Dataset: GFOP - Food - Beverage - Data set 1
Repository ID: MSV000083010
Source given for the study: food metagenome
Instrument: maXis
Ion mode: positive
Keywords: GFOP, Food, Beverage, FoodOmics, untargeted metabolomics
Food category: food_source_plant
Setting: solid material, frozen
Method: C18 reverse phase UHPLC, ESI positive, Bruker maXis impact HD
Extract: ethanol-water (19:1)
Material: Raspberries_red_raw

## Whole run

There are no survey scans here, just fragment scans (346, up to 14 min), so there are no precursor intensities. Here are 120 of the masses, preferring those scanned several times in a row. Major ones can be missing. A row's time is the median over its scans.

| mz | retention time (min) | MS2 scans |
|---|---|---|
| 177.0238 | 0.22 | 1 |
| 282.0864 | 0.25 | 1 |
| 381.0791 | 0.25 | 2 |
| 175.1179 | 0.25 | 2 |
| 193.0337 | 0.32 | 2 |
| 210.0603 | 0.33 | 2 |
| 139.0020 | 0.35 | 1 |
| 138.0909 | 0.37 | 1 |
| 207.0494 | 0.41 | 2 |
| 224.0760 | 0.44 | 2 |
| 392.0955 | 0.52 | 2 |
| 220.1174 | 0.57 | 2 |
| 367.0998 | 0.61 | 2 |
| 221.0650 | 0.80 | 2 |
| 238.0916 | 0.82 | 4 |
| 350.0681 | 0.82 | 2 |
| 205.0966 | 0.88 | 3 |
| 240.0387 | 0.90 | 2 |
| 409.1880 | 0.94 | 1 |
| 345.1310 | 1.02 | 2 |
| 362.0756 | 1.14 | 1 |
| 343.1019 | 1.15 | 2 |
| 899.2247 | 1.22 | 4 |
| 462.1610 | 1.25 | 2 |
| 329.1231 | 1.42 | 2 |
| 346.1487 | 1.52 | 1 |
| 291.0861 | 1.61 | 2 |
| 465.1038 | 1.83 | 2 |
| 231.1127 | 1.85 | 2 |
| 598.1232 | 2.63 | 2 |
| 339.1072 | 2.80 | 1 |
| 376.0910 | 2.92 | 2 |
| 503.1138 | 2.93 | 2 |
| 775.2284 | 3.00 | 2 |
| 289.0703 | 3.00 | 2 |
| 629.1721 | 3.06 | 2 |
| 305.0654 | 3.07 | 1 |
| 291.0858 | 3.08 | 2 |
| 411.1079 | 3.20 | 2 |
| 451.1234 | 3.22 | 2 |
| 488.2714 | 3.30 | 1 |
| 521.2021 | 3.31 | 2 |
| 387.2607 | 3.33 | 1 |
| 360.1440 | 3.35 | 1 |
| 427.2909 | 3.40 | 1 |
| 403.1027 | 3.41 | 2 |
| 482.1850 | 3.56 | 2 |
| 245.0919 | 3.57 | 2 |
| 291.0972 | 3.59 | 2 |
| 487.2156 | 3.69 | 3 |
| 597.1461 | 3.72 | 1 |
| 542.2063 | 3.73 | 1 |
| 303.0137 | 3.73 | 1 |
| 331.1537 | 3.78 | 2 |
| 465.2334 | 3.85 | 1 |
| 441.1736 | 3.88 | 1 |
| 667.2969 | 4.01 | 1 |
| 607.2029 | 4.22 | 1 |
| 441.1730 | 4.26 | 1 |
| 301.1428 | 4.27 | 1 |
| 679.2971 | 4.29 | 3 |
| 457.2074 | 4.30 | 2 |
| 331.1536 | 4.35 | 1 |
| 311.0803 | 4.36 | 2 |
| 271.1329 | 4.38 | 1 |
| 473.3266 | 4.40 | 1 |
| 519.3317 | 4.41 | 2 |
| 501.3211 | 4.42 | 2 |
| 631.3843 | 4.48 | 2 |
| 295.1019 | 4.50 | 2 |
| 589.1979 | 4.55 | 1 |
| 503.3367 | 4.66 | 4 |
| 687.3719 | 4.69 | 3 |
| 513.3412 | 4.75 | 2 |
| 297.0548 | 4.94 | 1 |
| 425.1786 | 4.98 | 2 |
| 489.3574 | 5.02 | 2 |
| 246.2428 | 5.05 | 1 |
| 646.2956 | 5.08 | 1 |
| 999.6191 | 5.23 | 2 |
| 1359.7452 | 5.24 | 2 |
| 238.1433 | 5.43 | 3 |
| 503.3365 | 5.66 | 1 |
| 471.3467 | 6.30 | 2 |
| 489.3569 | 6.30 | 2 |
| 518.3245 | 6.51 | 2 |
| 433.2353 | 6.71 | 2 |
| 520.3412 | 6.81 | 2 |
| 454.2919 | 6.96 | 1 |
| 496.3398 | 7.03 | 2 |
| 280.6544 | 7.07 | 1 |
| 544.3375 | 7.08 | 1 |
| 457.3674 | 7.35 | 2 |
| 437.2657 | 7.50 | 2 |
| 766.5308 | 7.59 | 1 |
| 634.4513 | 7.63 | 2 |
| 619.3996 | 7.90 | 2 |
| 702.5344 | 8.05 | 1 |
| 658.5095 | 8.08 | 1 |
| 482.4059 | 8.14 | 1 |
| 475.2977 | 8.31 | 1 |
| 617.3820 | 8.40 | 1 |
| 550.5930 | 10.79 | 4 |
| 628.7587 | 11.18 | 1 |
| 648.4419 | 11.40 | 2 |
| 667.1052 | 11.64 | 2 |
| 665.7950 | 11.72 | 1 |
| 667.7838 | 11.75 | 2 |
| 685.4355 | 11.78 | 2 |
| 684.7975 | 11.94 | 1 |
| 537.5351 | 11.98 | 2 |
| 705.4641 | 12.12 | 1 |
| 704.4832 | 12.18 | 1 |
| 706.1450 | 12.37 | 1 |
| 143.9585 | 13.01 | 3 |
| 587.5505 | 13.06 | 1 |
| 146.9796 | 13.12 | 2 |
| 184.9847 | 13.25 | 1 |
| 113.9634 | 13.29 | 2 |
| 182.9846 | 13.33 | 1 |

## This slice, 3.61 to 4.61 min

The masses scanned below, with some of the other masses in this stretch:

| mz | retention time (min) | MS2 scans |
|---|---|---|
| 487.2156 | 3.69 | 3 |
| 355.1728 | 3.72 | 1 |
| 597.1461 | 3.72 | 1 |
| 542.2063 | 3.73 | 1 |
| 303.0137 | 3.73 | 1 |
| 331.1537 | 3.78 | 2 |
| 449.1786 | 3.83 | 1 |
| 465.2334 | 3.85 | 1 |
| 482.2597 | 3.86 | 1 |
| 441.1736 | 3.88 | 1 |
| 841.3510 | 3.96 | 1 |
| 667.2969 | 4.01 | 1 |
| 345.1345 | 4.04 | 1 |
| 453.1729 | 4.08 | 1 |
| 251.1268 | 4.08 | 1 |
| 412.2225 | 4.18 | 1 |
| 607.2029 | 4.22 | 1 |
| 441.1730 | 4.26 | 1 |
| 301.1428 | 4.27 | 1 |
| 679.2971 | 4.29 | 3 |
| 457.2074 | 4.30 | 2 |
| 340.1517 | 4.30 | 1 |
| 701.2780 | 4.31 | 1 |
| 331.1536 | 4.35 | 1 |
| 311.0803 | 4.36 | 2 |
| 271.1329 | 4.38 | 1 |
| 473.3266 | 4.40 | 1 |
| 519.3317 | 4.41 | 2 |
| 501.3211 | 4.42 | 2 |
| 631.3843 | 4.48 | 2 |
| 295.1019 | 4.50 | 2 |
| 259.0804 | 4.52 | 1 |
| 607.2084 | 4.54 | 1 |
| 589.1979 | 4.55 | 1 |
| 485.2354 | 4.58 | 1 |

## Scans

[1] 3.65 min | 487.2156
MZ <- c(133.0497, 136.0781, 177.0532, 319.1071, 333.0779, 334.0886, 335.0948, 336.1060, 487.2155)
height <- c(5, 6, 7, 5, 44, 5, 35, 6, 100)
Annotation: C21H36NaO11+; most likely C21H36O11 as [M+Na]+. No structure assigned. Confidence 0.95.
Candidates for C21H36O11 [M+Na]+, with the chance of each:
- 8% C=CC(C)(CCC=C(C)CO)OC1OC(COC2OCC(O)C(O)C2O)C(O)C(O)C1O
- 5% C=CC(C)(CCC=C(C)CO)OC1OC(COC2OCC(O)(CO)C2O)C(O)C(O)C1O
- 87% none of these
Peak assignments:
- 133.0497 = C5H9O4+
- 487.2155 = precursor

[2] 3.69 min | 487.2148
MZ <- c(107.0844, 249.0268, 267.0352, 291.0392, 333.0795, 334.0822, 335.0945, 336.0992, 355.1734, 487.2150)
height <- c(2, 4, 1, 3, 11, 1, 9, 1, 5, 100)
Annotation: Tentative composition C21H36NaO11+. Confidence 0.83.
Candidates for C21H36O11 [M+Na]+, with the chance of each:
- 8% C=CC(C)(CCC=C(C)CO)OC1OC(COC2OCC(O)C(O)C2O)C(O)C(O)C1O
- 4% C=CC(C)(O)CCC=C(C)COC1OC(COC2OCC(O)C(O)C2O)C(O)C(O)C1O
- 3% Linalool 3,6-oxide primeveroside, C=CC1(C)CCC(C(C)(C)OC2OC(COC3OCC(O)C(O)C3O)C(O)C(O)C2O)O1
- 85% none of these
Peak assignments:
- 107.0844 = C8H11+
- 267.0352 = C8H11O10+
- 487.2150 = precursor

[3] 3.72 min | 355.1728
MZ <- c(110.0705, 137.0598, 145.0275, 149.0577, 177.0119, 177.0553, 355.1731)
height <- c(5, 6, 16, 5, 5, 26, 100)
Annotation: C16H28NaO7+; most likely C16H28O7 as [M+Na]+. No structure assigned. This scan alone may not settle the call. Confidence 0.82.
Peak assignments:
- 137.0598 = C8H9O2+
- 145.0275 = C9H5O2+
- 149.0577 = C7H10NaO2+
- 177.0553 = C10H9O3+
- 355.1731 = precursor

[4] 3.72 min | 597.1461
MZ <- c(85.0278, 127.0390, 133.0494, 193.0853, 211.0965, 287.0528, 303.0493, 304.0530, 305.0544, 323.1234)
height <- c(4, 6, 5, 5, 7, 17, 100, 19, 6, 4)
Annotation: Ion formula C26H29O16+; adduct and structure open. Confidence 0.99.
Candidates, with the chance of each:
- 20% Delphinidin-3-O-sambubioside, OCC1OC(Oc2cc3c(O)cc(O)cc3[o+]c2-c2cc(O)c(O)c(O)c2)C(OC2OCC(O)C(O)C2O)C(O)C1O as [M]+
- 4% Quercetin 3-sambubioside, O=c1c(OC2OC(CO)C(O)C(O)C2OC2OCC(O)C(O)C2O)c(-c2ccc(O)c(O)c2)oc2cc(O)cc(O)c12 as [M+H]+
- 76% none of these
Peak assignments:
- 127.0390 = C6H7O3+
- 133.0494 = C5H9O4+
- 193.0853 = C11H13O3+
- 211.0965 = C11H15O4+
- 287.0528 = C15H11O6+
- 303.0493 = C15H11O7+

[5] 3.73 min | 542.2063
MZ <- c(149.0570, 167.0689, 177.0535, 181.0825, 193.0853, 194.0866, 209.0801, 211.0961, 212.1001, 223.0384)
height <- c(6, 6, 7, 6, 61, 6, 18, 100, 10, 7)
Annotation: Tentative composition C25H36NO10S+. Confidence 0.83.
Peak assignments:
- 167.0689 = C9H11O3+
- 177.0535 = C10H9O3+
- 193.0853 = C11H13O3+
- 209.0801 = C11H13O4+
- 211.0961 = C11H15O4+

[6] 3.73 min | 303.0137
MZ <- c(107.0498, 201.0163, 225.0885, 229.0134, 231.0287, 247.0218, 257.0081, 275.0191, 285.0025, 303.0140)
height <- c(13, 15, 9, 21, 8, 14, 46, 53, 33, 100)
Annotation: Formula C14H6O8, ion [M+H]+. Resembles Ellagic acid (O=c1oc2c(O)c(O)cc3c(=O)oc4c(O)c(O)cc1c4c23) but not peak for peak; possibly an isomer.
Peak assignments:
- 231.0287 = C12H7O5+ loss of C2O3
- 247.0218 = C12H7O6+ loss of C2O2
- 275.0191 = C13H7O7+ loss of CO
- 303.0140 = precursor

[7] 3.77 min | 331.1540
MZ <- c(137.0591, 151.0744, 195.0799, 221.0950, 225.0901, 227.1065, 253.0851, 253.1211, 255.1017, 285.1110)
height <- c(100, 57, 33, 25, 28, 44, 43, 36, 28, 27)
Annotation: Ion formula C19H23O5+; adduct and structure open. Confidence 1.00.
Peak assignments:
- 137.0591 = C8H9O2+ loss of C11H14O3
- 151.0744 = C9H11O2+ loss of C10H12O3
- 195.0799 = C14H11O+ loss of C5H12O4
- 221.0950 = C16H13O+
- 225.0901 = C15H13O2+ loss of C4H10O3
- 227.1065 = C15H15O2+ loss of C4H8O3
- 253.0851 = C16H13O3+
- 253.1211 = C17H17O2+ loss of C2H6O3
- 255.1017 = C16H15O3+ loss of C3H8O2
- 285.1110 = C17H17O4+ loss of C2H6O

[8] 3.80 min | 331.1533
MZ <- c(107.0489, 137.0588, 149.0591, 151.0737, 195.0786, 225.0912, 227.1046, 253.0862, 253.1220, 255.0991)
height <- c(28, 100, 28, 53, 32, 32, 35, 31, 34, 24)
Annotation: Ion formula C19H23O5+; adduct and structure open. Confidence 1.00.
Peak assignments:
- 107.0489 = C7H7O+
- 137.0588 = C8H9O2+ loss of C11H14O3
- 149.0591 = C9H9O2+ loss of C10H14O3
- 151.0737 = C9H11O2+ loss of C10H12O3
- 195.0786 = C14H11O+ loss of C5H12O4
- 225.0912 = C15H13O2+ loss of C4H10O3
- 227.1046 = C15H15O2+ loss of C4H8O3
- 253.0862 = C16H13O3+
- 253.1220 = C17H17O2+ loss of C2H6O3
- 255.0991 = C16H15O3+ loss of C3H8O2

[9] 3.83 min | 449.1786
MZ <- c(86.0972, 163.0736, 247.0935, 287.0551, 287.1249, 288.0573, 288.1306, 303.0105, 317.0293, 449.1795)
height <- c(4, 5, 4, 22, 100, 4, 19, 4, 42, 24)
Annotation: C21H30NaO9+; most likely C21H30O9 as [M+Na]+. No structure assigned. Confidence 0.89.
Peak assignments:
- 287.1249 = C15H20NaO4+ loss of C6H10O5
- 449.1795 = precursor

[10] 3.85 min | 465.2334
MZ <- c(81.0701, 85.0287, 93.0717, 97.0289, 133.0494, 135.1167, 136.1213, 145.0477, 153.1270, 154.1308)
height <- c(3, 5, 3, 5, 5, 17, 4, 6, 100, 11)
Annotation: C21H37O11+; most likely C21H36O11 as [M+H]+. No structure assigned. Confidence 0.71.
Peak assignments:
- 85.0287 = C4H5O2+
- 97.0289 = C5H5O2+
- 133.0494 = C5H9O4+
- 135.1167 = C10H15+
- 153.1270 = C10H17O+

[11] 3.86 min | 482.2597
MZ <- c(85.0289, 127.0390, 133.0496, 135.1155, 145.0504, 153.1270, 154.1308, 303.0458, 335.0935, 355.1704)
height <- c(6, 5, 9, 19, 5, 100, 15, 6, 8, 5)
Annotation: Elutes with scan 10, and the two masses fit one molecule, C21H36O11, as [M+H]+ there and [M+NH4]+ here. So this ion is probably C21H40NO11+.
Peak assignments:
- 85.0289 = C4H5O2+
- 127.0390 = C6H7O3+
- 133.0496 = C5H9O4+
- 135.1155 = C10H15+
- 145.0504 = C6H9O4+
- 153.1270 = C10H17O+

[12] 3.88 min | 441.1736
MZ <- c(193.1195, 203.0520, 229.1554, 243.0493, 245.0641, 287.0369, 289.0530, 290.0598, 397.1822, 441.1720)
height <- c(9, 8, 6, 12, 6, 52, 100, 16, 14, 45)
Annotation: C19H30NaO10+; most likely C19H30O10 as [M+Na]+. No structure assigned. Confidence 0.97.
Peak assignments:
- 193.1195 = C10H18NaO2+
- 203.0520 = C6H12NaO6+
- 229.1554 = C14H22NaO+
- 243.0493 = C10H11O7+ loss of C9H19NaO3
- 397.1822 = C18H30NaO8+ loss of CO2
- 441.1720 = precursor

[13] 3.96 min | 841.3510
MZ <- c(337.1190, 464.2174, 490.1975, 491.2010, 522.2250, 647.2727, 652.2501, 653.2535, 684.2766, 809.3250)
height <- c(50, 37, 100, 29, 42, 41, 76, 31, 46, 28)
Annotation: [M+H]+ of C41H52N4O15; a weak lead is COC(=O)C1C(=O)c2c([nH]c(Cc3[nH]c(C=O)c(C)c3CCOC3OC(CO)C(O)C(O)C3O)c2C)C1c1[nH]c(CC2NC(=O)C(C(O)CO)=C2C)c(C)c1CCC(=O)O or something close to it. Confidence 0.69.
Peak assignments:
- 809.3250 = C40H49N4O14+ loss of CH4O

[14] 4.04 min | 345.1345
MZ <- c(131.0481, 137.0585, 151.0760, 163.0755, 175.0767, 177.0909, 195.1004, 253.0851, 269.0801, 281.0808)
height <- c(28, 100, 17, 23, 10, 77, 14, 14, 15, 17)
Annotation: Tentative composition C19H21O6+. This scan alone may not settle the call. Confidence 0.84.
Peak assignments:
- 131.0481 = C9H7O+
- 137.0585 = C8H9O2+
- 151.0760 = C9H11O2+ loss of C10H10O4
- 163.0755 = C10H11O2+ loss of C9H10O4
- 177.0909 = C11H13O2+ loss of C8H8O4
- 195.1004 = C11H15O3+ loss of C8H6O3
- 253.0851 = C16H13O3+ loss of C3H8O3
- 269.0801 = C16H13O4+ loss of C3H8O2
- 281.0808 = C17H13O4+

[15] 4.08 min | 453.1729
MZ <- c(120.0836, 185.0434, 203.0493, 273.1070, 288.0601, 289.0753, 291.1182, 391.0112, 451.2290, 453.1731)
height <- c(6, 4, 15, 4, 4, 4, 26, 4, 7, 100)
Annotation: Tentative composition C20H30NaO10+. Confidence 0.68.
Peak assignments:
- 185.0434 = C8H9O5+
- 273.1070 = C14H18NaO4+ loss of C6H12O6
- 291.1182 = C14H20NaO5+ loss of C6H10O5
- 453.1731 = precursor

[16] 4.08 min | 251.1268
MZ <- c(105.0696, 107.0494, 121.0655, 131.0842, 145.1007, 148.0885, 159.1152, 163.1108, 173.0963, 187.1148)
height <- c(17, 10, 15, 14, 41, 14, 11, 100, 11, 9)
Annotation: C14H19O4+; most likely C14H18O4 as [M+H]+. No structure assigned. Confidence 0.74.
Peak assignments:
- 105.0696 = C8H9+ loss of C6H10O4
- 107.0494 = C7H7O+ loss of C7H12O3
- 121.0655 = C8H9O+ loss of C6H10O3
- 131.0842 = C10H11+ loss of C4H8O4
- 145.1007 = C11H13+ loss of C3H6O4
- 159.1152 = C12H15+ loss of C2H4O4
- 163.1108 = C11H15O+ loss of C3H4O3
- 173.0963 = C12H13O+ loss of C2H6O3

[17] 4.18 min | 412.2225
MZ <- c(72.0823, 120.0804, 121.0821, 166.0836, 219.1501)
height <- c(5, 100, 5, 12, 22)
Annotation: C23H30N3O4+; most likely C23H29N3O4 as [M+H]+. No structure assigned. Confidence 1.00.
Candidates for C23H29N3O4 [M+H]+, with the chance of each:
- 22% Val-Phe-Phe, CC(C)C(N)C(=O)NC(Cc1ccccc1)C(=O)NC(Cc1ccccc1)C(=O)O
- 7% Phe-Val-Phe, CC(C)C(NC(=O)C(N)Cc1ccccc1)C(=O)NC(Cc1ccccc1)C(=O)O
- 71% none of these
Peak assignments:
- 120.0804 = C8H10N+
- 219.1501 = C13H19N2O+ loss of C10H11NO3

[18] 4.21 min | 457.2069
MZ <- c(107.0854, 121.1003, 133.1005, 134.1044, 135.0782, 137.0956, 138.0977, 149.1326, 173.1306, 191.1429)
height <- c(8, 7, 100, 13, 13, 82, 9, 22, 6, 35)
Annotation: Ion formula C22H33O10+; adduct and structure open. Confidence 0.98.
Peak assignments:
- 107.0854 = C8H11+
- 121.1003 = C9H13+
- 133.1005 = C10H13+
- 137.0956 = C9H13O+
- 149.1326 = C11H17+
- 173.1306 = C13H17+
- 191.1429 = C13H19O+

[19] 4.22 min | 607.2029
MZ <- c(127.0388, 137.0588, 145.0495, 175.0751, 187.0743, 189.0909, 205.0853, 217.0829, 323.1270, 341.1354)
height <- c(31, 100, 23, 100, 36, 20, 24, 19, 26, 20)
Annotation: C29H35O14+; most likely C29H34O14 as [M+H]+. No structure assigned. Confidence 0.91.
Candidates for C29H34O14 [M+H]+, with the chance of each:
- 15% COc1cc(C2OCC3C(c4ccc(OC5OC(COC(=O)CC(=O)O)C(O)C(O)C5O)c(OC)c4)OCC23)ccc1O (in silico)
- 85% none of these
Peak assignments:
- 127.0388 = C6H7O3+
- 137.0588 = C8H9O2+
- 145.0495 = C6H9O4+
- 175.0751 = C11H11O2+
- 187.0743 = C12H11O2+
- 189.0909 = C12H13O2+
- 205.0853 = C12H13O3+
- 323.1270 = C20H19O4+
- 341.1354 = C20H21O5+

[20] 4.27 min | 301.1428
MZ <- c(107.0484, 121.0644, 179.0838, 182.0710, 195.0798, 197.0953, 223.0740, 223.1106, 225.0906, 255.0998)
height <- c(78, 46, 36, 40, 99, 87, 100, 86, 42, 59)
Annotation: Ion formula C18H21O4+; adduct and structure open. Confidence 0.99.
Peak assignments:
- 107.0484 = C7H7O+ loss of C11H14O3
- 121.0644 = C8H9O+ loss of C10H12O3
- 179.0838 = C14H11+ loss of C4H10O4
- 195.0798 = C14H11O+ loss of C4H10O3
- 197.0953 = C14H13O+ loss of C4H8O3
- 223.0740 = C15H11O2+
- 223.1106 = C16H15O+ loss of C2H6O3
- 225.0906 = C15H13O2+ loss of C3H8O2
- 255.0998 = C16H15O3+ loss of C2H6O

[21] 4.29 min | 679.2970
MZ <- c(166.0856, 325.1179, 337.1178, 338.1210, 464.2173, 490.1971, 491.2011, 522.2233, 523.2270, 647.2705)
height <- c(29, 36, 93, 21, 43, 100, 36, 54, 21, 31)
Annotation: Tentatively Hv-NCC-1, COC(=O)C1C(=O)c2c([nH]c(Cc3[nH]c(C=O)c(C)c3CCO)c2C)C1c1[nH]c(CC2NC(=O)C(C(O)CO)=C2C)c(C)c1CCC(=O)O (C35H42N4O10, [M+H]+). Confidence 0.69.
Candidates for C35H42N4O10 [M+H]+, with the chance of each:
- 69% Hv-NCC-1, COC(=O)C1C(=O)c2c([nH]c(Cc3[nH]c(C=O)c(C)c3CCO)c2C)C1c1[nH]c(CC2NC(=O)C(C(O)CO)=C2C)c(C)c1CCC(=O)O
- 31% none of these
Peak assignments:
- 166.0856 = C9H12NO2+
- 325.1179 = C18H17N2O4+
- 337.1178 = C19H17N2O4+
- 647.2705 = C34H39N4O9+ loss of CH4O

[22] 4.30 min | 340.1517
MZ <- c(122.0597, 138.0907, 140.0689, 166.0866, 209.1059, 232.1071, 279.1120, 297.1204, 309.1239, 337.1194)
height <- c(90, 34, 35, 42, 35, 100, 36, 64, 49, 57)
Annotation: C20H22NO4+; most likely C20H21NO4 as [M+H]+. No structure assigned. This scan alone may not settle the call. Confidence 0.78.
Candidates for C20H21NO4 [M+H]+, with the chance of each:
- 21% Canadine, COc1ccc2c(c1OC)CN1CCc3cc4c(cc3C1C2)OCO4
- 79% none of these
Peak assignments:
- 122.0597 = C7H8NO+
- 138.0907 = C8H12NO+
- 140.0689 = C7H10NO2+
- 166.0866 = C9H12NO2+ loss of C11H10O2

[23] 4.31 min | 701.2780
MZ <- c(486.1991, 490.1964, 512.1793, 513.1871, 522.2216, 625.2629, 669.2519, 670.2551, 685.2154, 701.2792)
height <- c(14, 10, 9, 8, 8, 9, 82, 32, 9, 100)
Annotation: Comes out with scan 21, and the two masses fit one molecule, C35H42N4O10, as [M+H]+ there and [M+Na]+ here. Tentatively Hv-NCC-1, COC(=O)C1C(=O)c2c([nH]c(Cc3[nH]c(C=O)c(C)c3CCO)c2C)C1c1[nH]c(CC2NC(=O)C(C(O)CO)=C2C)c(C)c1CCC(=O)O (C35H42N4O10, [M+Na]+). Confidence 0.70.
Candidates for C35H42N4O10 [M+Na]+, with the chance of each:
- 70% Hv-NCC-1, COC(=O)C1C(=O)c2c([nH]c(Cc3[nH]c(C=O)c(C)c3CCO)c2C)C1c1[nH]c(CC2NC(=O)C(C(O)CO)=C2C)c(C)c1CCC(=O)O
- 30% none of these
Peak assignments:
- 669.2519 = C34H38N4NaO9+ loss of CH4O
- 701.2792 = precursor

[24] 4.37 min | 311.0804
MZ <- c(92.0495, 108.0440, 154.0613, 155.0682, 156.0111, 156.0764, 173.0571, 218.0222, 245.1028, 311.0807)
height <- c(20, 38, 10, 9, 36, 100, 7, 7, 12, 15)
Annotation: Likely Sulfadimethoxine, COc1cc(NS(=O)(=O)c2ccc(N)cc2)nc(OC)n1 (C12H14N4O4S, [M+H]+). Confidence 0.79. Class: Benzene and substituted derivatives.
Candidates for C12H14N4O4S [M+H]+, with the chance of each:
- 79% Sulfadimethoxine, COc1cc(NS(=O)(=O)c2ccc(N)cc2)nc(OC)n1
- 9% sulphamoprine, COc1cc(OC)nc(NS(=O)(=O)c2ccc(N)cc2)n1
- 5% Sulfadoxine, COc1ncnc(NS(=O)(=O)c2ccc(N)cc2)c1OC
- 7% none of these
Peak assignments:
- 92.0495 = C6H6N+ (piece *c1ccc(N)cc1)
- 108.0440 = C6H6NO+
- 154.0613 = C6H8N3O2+ (piece *Nc1cc(OC)nc(OC)n1)
- 156.0111 = C6H6NO2S+ (piece *S(=O)(=O)c1ccc(N)cc1)
- 156.0764 = C6H10N3O2+ (piece *Nc1cc(OC)nc(OC)n1)
- 218.0222 = C6H8N3O4S+ (piece *S(=O)(=O)Nc1cc(OC)nc(OC)n1)
- 245.1028 = C12H13N4O2+ loss of H2O2S
- 311.0807 = precursor

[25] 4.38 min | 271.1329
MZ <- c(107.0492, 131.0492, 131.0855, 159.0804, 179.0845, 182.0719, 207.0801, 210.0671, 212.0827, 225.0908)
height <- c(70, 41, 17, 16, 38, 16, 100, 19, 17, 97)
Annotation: Ion formula C17H19O3+; adduct and structure open. Confidence 1.00.
Peak assignments:
- 107.0492 = C7H7O+ loss of C10H12O2
- 131.0492 = C9H7O+ loss of C8H12O2
- 131.0855 = C10H11+ loss of C7H8O3
- 159.0804 = C11H11O+ loss of C6H8O2
- 179.0845 = C14H11+ loss of C3H8O3
- 207.0801 = C15H11O+
- 225.0908 = C15H13O2+ loss of C2H6O

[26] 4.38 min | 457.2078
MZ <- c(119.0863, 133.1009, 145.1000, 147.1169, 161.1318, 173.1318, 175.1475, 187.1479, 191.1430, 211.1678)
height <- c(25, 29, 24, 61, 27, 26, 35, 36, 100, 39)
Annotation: C22H33O10+; most likely C22H32O10 as [M+H]+. No structure assigned. This scan alone may not settle the call. Confidence 0.71.
Candidates for C22H32O10 [M+H]+, with the chance of each:
- 12% CC1=CC(=O)CC(C)(C)C1C=CC(C)OC1OC(COC(=O)CC(=O)O)C(O)C(O)C1O (in silico)
- 88% none of these
Peak assignments:
- 119.0863 = C9H11+
- 133.1009 = C10H13+
- 145.1000 = C11H13+
- 147.1169 = C11H15+
- 161.1318 = C12H17+
- 173.1318 = C13H17+
- 175.1475 = C13H19+
- 187.1479 = C14H19+
- 191.1430 = C13H19O+
- 211.1678 = C13H23O2+

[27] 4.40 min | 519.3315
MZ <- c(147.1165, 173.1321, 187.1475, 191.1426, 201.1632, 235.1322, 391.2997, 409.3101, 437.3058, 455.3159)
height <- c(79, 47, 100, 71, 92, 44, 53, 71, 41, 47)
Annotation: Likely CC1(C)CCC2(C(=O)O)CCC3(C)C(=CCC4C5(C)CC(O)C(O)C(C)(C(=O)O)C5CCC43C)C2C1O or a close isomer (C30H46O7, [M+H]+). Confidence 0.71. Class: Prenol lipids.
Peak assignments:
- 147.1165 = C11H15+
- 173.1321 = C13H17+
- 187.1475 = C14H19+
- 191.1426 = C13H19O+
- 201.1632 = C15H21+
- 235.1322 = C14H19O3+
- 391.2997 = C28H39O+
- 409.3101 = C28H41O2+ loss of C2H6O5
- 437.3058 = C29H41O3+
- 455.3159 = C29H43O4+ loss of CH2O2 + H2O

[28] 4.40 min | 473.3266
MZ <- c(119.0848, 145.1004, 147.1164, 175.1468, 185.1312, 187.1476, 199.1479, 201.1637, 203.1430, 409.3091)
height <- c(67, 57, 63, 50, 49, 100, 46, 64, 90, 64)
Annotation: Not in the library, but it fragments like ilexgeninA (CC1CCC2(C(=O)O)CCC3(C)C(=CCC4C5(C)CCC(O)C(C)(C(=O)O)C5CCC43C)C2C1(C)O) offset by -30.0106 = -CH2O. (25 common, 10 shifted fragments) Likely C29H44O5, observed as [M+H]+. The formula is firmer than the structure.
Peak assignments:
- 119.0848 = C9H11+
- 145.1004 = C11H13+
- 147.1164 = C11H15+
- 175.1468 = C13H19+
- 185.1312 = C14H17+
- 187.1476 = C14H19+
- 199.1479 = C15H19+
- 201.1637 = C15H21+
- 409.3091 = C28H41O2+ loss of CH2O2 + H2O

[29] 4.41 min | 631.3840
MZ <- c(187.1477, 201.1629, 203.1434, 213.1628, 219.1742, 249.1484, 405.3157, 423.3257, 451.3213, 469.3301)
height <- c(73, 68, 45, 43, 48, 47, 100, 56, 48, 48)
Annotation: Ion formula C36H55O9+; adduct and structure open. Confidence 0.97.
Peak assignments:
- 187.1477 = C14H19+
- 201.1629 = C15H21+
- 203.1434 = C14H19O+
- 213.1628 = C16H21+
- 219.1742 = C15H23O+
- 249.1484 = C15H21O3+
- 405.3157 = C29H41O+
- 423.3257 = C29H43O2+
- 451.3213 = C30H43O3+ loss of C6H12O6
- 469.3301 = C30H45O4+ loss of C6H10O5

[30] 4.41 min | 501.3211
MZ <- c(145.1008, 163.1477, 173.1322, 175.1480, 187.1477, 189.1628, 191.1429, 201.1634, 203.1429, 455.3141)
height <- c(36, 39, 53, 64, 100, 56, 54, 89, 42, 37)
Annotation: Elutes with scan 27, and the two masses fit one molecule, C30H46O7, as [M+H]+ there and [M+H-H2O]+ here. The ion is then C30H45O6+.
Peak assignments:
- 145.1008 = C11H13+
- 163.1477 = C12H19+
- 173.1322 = C13H17+
- 175.1480 = C13H19+
- 187.1477 = C14H19+
- 189.1628 = C14H21+
- 191.1429 = C13H19O+
- 201.1634 = C15H21+
- 203.1429 = C14H19O+
- 455.3141 = C29H43O4+ loss of CH2O2

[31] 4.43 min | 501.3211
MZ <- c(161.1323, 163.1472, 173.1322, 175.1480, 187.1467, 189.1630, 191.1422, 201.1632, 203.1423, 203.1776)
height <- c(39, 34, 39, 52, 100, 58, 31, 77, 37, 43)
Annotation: Appears at about the same time as scan 27, and the two masses fit one molecule, C30H46O7, as [M+H]+ there and [M+H-H2O]+ here. That would make the ion C30H45O6+.
Peak assignments:
- 161.1323 = C12H17+
- 163.1472 = C12H19+
- 173.1322 = C13H17+
- 175.1480 = C13H19+
- 187.1467 = C14H19+
- 189.1630 = C14H21+
- 191.1422 = C13H19O+
- 201.1632 = C15H21+
- 203.1423 = C14H19O+
- 203.1776 = C15H23+

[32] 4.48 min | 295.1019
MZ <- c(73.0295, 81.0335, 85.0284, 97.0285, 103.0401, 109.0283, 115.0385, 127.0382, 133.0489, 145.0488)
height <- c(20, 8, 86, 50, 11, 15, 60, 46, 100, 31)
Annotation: Ion formula C11H19O9+; adduct and structure open. Confidence 1.00.
Peak assignments:
- 73.0295 = C3H5O2+
- 81.0335 = C5H5O+
- 85.0284 = C4H5O2+
- 97.0285 = C5H5O2+ loss of C6H14O7
- 103.0401 = C4H7O3+ loss of C7H12O6
- 109.0283 = C6H5O2+
- 115.0385 = C5H7O3+ loss of C6H12O6
- 127.0382 = C6H7O3+ loss of C5H12O6
- 133.0489 = C5H9O4+ loss of C6H10O5
- 145.0488 = C6H9O4+ loss of C5H10O5

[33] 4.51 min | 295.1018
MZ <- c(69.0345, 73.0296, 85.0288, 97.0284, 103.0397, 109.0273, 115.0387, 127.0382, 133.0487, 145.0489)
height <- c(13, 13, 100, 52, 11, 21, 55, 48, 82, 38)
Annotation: Ion formula C11H19O9+; adduct and structure open. Confidence 1.00.
Peak assignments:
- 69.0345 = C4H5O+
- 73.0296 = C3H5O2+
- 85.0288 = C4H5O2+
- 97.0284 = C5H5O2+ loss of C6H14O7
- 103.0397 = C4H7O3+ loss of C7H12O6
- 109.0273 = C6H5O2+
- 115.0387 = C5H7O3+ loss of C6H12O6
- 127.0382 = C6H7O3+ loss of C5H12O6
- 133.0487 = C5H9O4+ loss of C6H10O5
- 145.0489 = C6H9O4+ loss of C5H10O5

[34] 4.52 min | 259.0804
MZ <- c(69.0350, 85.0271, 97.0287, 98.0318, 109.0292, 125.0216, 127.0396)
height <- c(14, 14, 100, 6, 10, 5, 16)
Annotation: Ion formula C11H15O7+; adduct and structure open. Confidence 1.00.
Peak assignments:
- 85.0271 = C4H5O2+ loss of C7H10O5
- 97.0287 = C5H5O2+ loss of C6H10O5
- 109.0292 = C6H5O2+ loss of C5H10O5
- 125.0216 = C6H5O3+ loss of C5H10O4
- 127.0396 = C6H7O3+ loss of C5H8O4

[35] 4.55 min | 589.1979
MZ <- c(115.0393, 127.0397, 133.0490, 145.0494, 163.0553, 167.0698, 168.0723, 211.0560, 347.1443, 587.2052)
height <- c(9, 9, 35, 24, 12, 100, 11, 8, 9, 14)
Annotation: Tentative composition C22H37O18+. Another ion of the same compound would help confirm this. Confidence 0.75.
Peak assignments:
- 115.0393 = C5H7O3+
- 127.0397 = C6H7O3+
- 133.0490 = C5H9O4+
- 145.0494 = C6H9O4+
- 167.0698 = C9H11O3+

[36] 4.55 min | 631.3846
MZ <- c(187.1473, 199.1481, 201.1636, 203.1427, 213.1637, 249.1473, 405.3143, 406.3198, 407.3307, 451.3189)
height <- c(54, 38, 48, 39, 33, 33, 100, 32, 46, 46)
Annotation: Ion formula C36H55O9+; adduct and structure open. Confidence 0.97.
Peak assignments:
- 187.1473 = C14H19+
- 199.1481 = C15H19+
- 201.1636 = C15H21+
- 203.1427 = C14H19O+
- 213.1637 = C16H21+
- 249.1473 = C15H21O3+
- 405.3143 = C29H41O+
- 407.3307 = C29H43O+
- 451.3189 = C30H43O3+ loss of C6H12O6

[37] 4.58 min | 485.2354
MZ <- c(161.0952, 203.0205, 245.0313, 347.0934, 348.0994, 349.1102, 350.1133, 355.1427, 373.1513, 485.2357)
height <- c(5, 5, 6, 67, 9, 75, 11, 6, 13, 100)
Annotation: C22H38NaO10+; most likely C22H38O10 as [M+Na]+. No structure assigned. Confidence 0.90.
Candidates for C22H38O10 [M+Na]+, with the chance of each:
- 26% Linalool-3-Rutinoside, C=CC(C)(CCC=C(C)C)OC1OC(COC2OC(C)C(O)C(O)C2O)C(O)C(O)C1O
- 5% C=CC(C)(CCC=C(C)C)OC1OC(CO)C(O)C(OC2OC(C)C(O)C(O)C2O)C1O
- 4% C=CC(C)(CCC=C(C)C)OC1OC(CO)C(O)C(O)C1OC1OC(C)C(O)C(O)C1O
- 65% none of these
Peak assignments:
- 161.0952 = C11H13O+
- 373.1513 = C17H25O9+
- 485.2357 = precursor

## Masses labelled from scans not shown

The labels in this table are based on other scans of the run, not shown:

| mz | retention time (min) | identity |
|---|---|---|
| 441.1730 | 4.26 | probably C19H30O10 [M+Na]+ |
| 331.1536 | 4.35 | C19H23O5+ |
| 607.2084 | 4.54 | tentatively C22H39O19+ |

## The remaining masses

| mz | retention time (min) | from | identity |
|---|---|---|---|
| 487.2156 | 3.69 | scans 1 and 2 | probably C21H36O11 [M+Na]+ |
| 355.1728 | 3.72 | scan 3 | probably C16H28O7 [M+Na]+ |
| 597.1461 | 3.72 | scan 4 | C26H29O16+ |
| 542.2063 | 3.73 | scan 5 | tentatively C25H36NO10S+ |
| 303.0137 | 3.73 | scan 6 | tentatively Ellagic acid or an isomer, C14H6O8 [M+H]+ |
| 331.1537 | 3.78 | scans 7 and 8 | C19H23O5+ |
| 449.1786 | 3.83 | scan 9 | probably C21H30O9 [M+Na]+ |
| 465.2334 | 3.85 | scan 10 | probably C21H36O11 [M+H]+ |
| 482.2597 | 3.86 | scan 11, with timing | probably [M+NH4]+ of the molecule that gives 465.2334 (C21H36O11) |
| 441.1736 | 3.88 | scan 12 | probably C19H30O10 [M+Na]+ |
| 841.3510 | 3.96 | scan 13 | tentatively COC(=O)C1C(=O)c2c([nH]c(Cc3[nH]c(C=O)c(C)c3CCOC3OC(CO)C(O)C(O)C3O)c2C)C1c1[nH]c(CC2NC(=O)C(C(O)CO)=C2C)c(C)c1CCC(=O)O or an isomer, C41H52N4O15 [M+H]+ |
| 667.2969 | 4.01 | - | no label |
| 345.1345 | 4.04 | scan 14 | tentatively C19H21O6+ |
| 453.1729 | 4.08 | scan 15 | tentatively C20H30NaO10+ |
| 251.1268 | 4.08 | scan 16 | probably C14H18O4 [M+H]+ |
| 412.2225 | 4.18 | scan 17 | probably C23H29N3O4 [M+H]+ |
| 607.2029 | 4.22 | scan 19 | probably C29H34O14 [M+H]+ |
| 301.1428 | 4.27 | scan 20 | C18H21O4+ |
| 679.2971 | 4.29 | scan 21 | tentatively Hv-NCC-1, C35H42N4O10 [M+H]+ |
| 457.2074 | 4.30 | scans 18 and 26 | probably C22H32O10 [M+H]+ |
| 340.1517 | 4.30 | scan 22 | probably C20H21NO4 [M+H]+ |
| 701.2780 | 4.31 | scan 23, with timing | probably [M+Na]+ of the molecule that gives 679.2971 (tentatively Hv-NCC-1) |
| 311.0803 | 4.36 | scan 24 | likely Sulfadimethoxine, C12H14N4O4S [M+H]+, often an added standard |
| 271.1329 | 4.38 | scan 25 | C17H19O3+ |
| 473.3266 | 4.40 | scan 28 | probably C29H44O5 [M+H]+ |
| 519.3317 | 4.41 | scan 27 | likely CC1(C)CCC2(C(=O)O)CCC3(C)C(=CCC4C5(C)CC(O)C(O)C(C)(C(=O)O)C5CCC43C)C2C1O or an isomer, C30H46O7 [M+H]+ |
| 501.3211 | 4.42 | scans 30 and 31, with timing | probably [M+H-H2O]+ of the molecule that gives 519.3317 (C30H46O7) |
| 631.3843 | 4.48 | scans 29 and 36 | C36H55O9+ |
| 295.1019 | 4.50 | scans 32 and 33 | C11H19O9+ |
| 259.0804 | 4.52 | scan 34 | C11H15O7+ |
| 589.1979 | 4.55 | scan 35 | tentatively C22H37O18+ |
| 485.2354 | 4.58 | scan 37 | probably C22H38O10 [M+Na]+ |

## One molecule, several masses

- At 3.85 min, 2 masses probably come from one molecule, C21H36O11: 465.2334 [M+H]+ and 482.2597 [M+NH4]+.
- At 4.29 min, 2 masses probably come from one molecule, tentatively Hv-NCC-1 (C35H42N4O10): 679.2971 [M+H]+ and 701.2780 [M+Na]+.
- At 4.41 min, 2 masses probably come from one molecule, likely CC1(C)CCC2(C(=O)O)CCC3(C)C(=CCC4C5(C)CC(O)C(O)C(C)(C(=O)O)C5CCC43C)C2C1O or an isomer (C30H46O7): 519.3317 [M+H]+ and 501.3211 [M+H-H2O]+.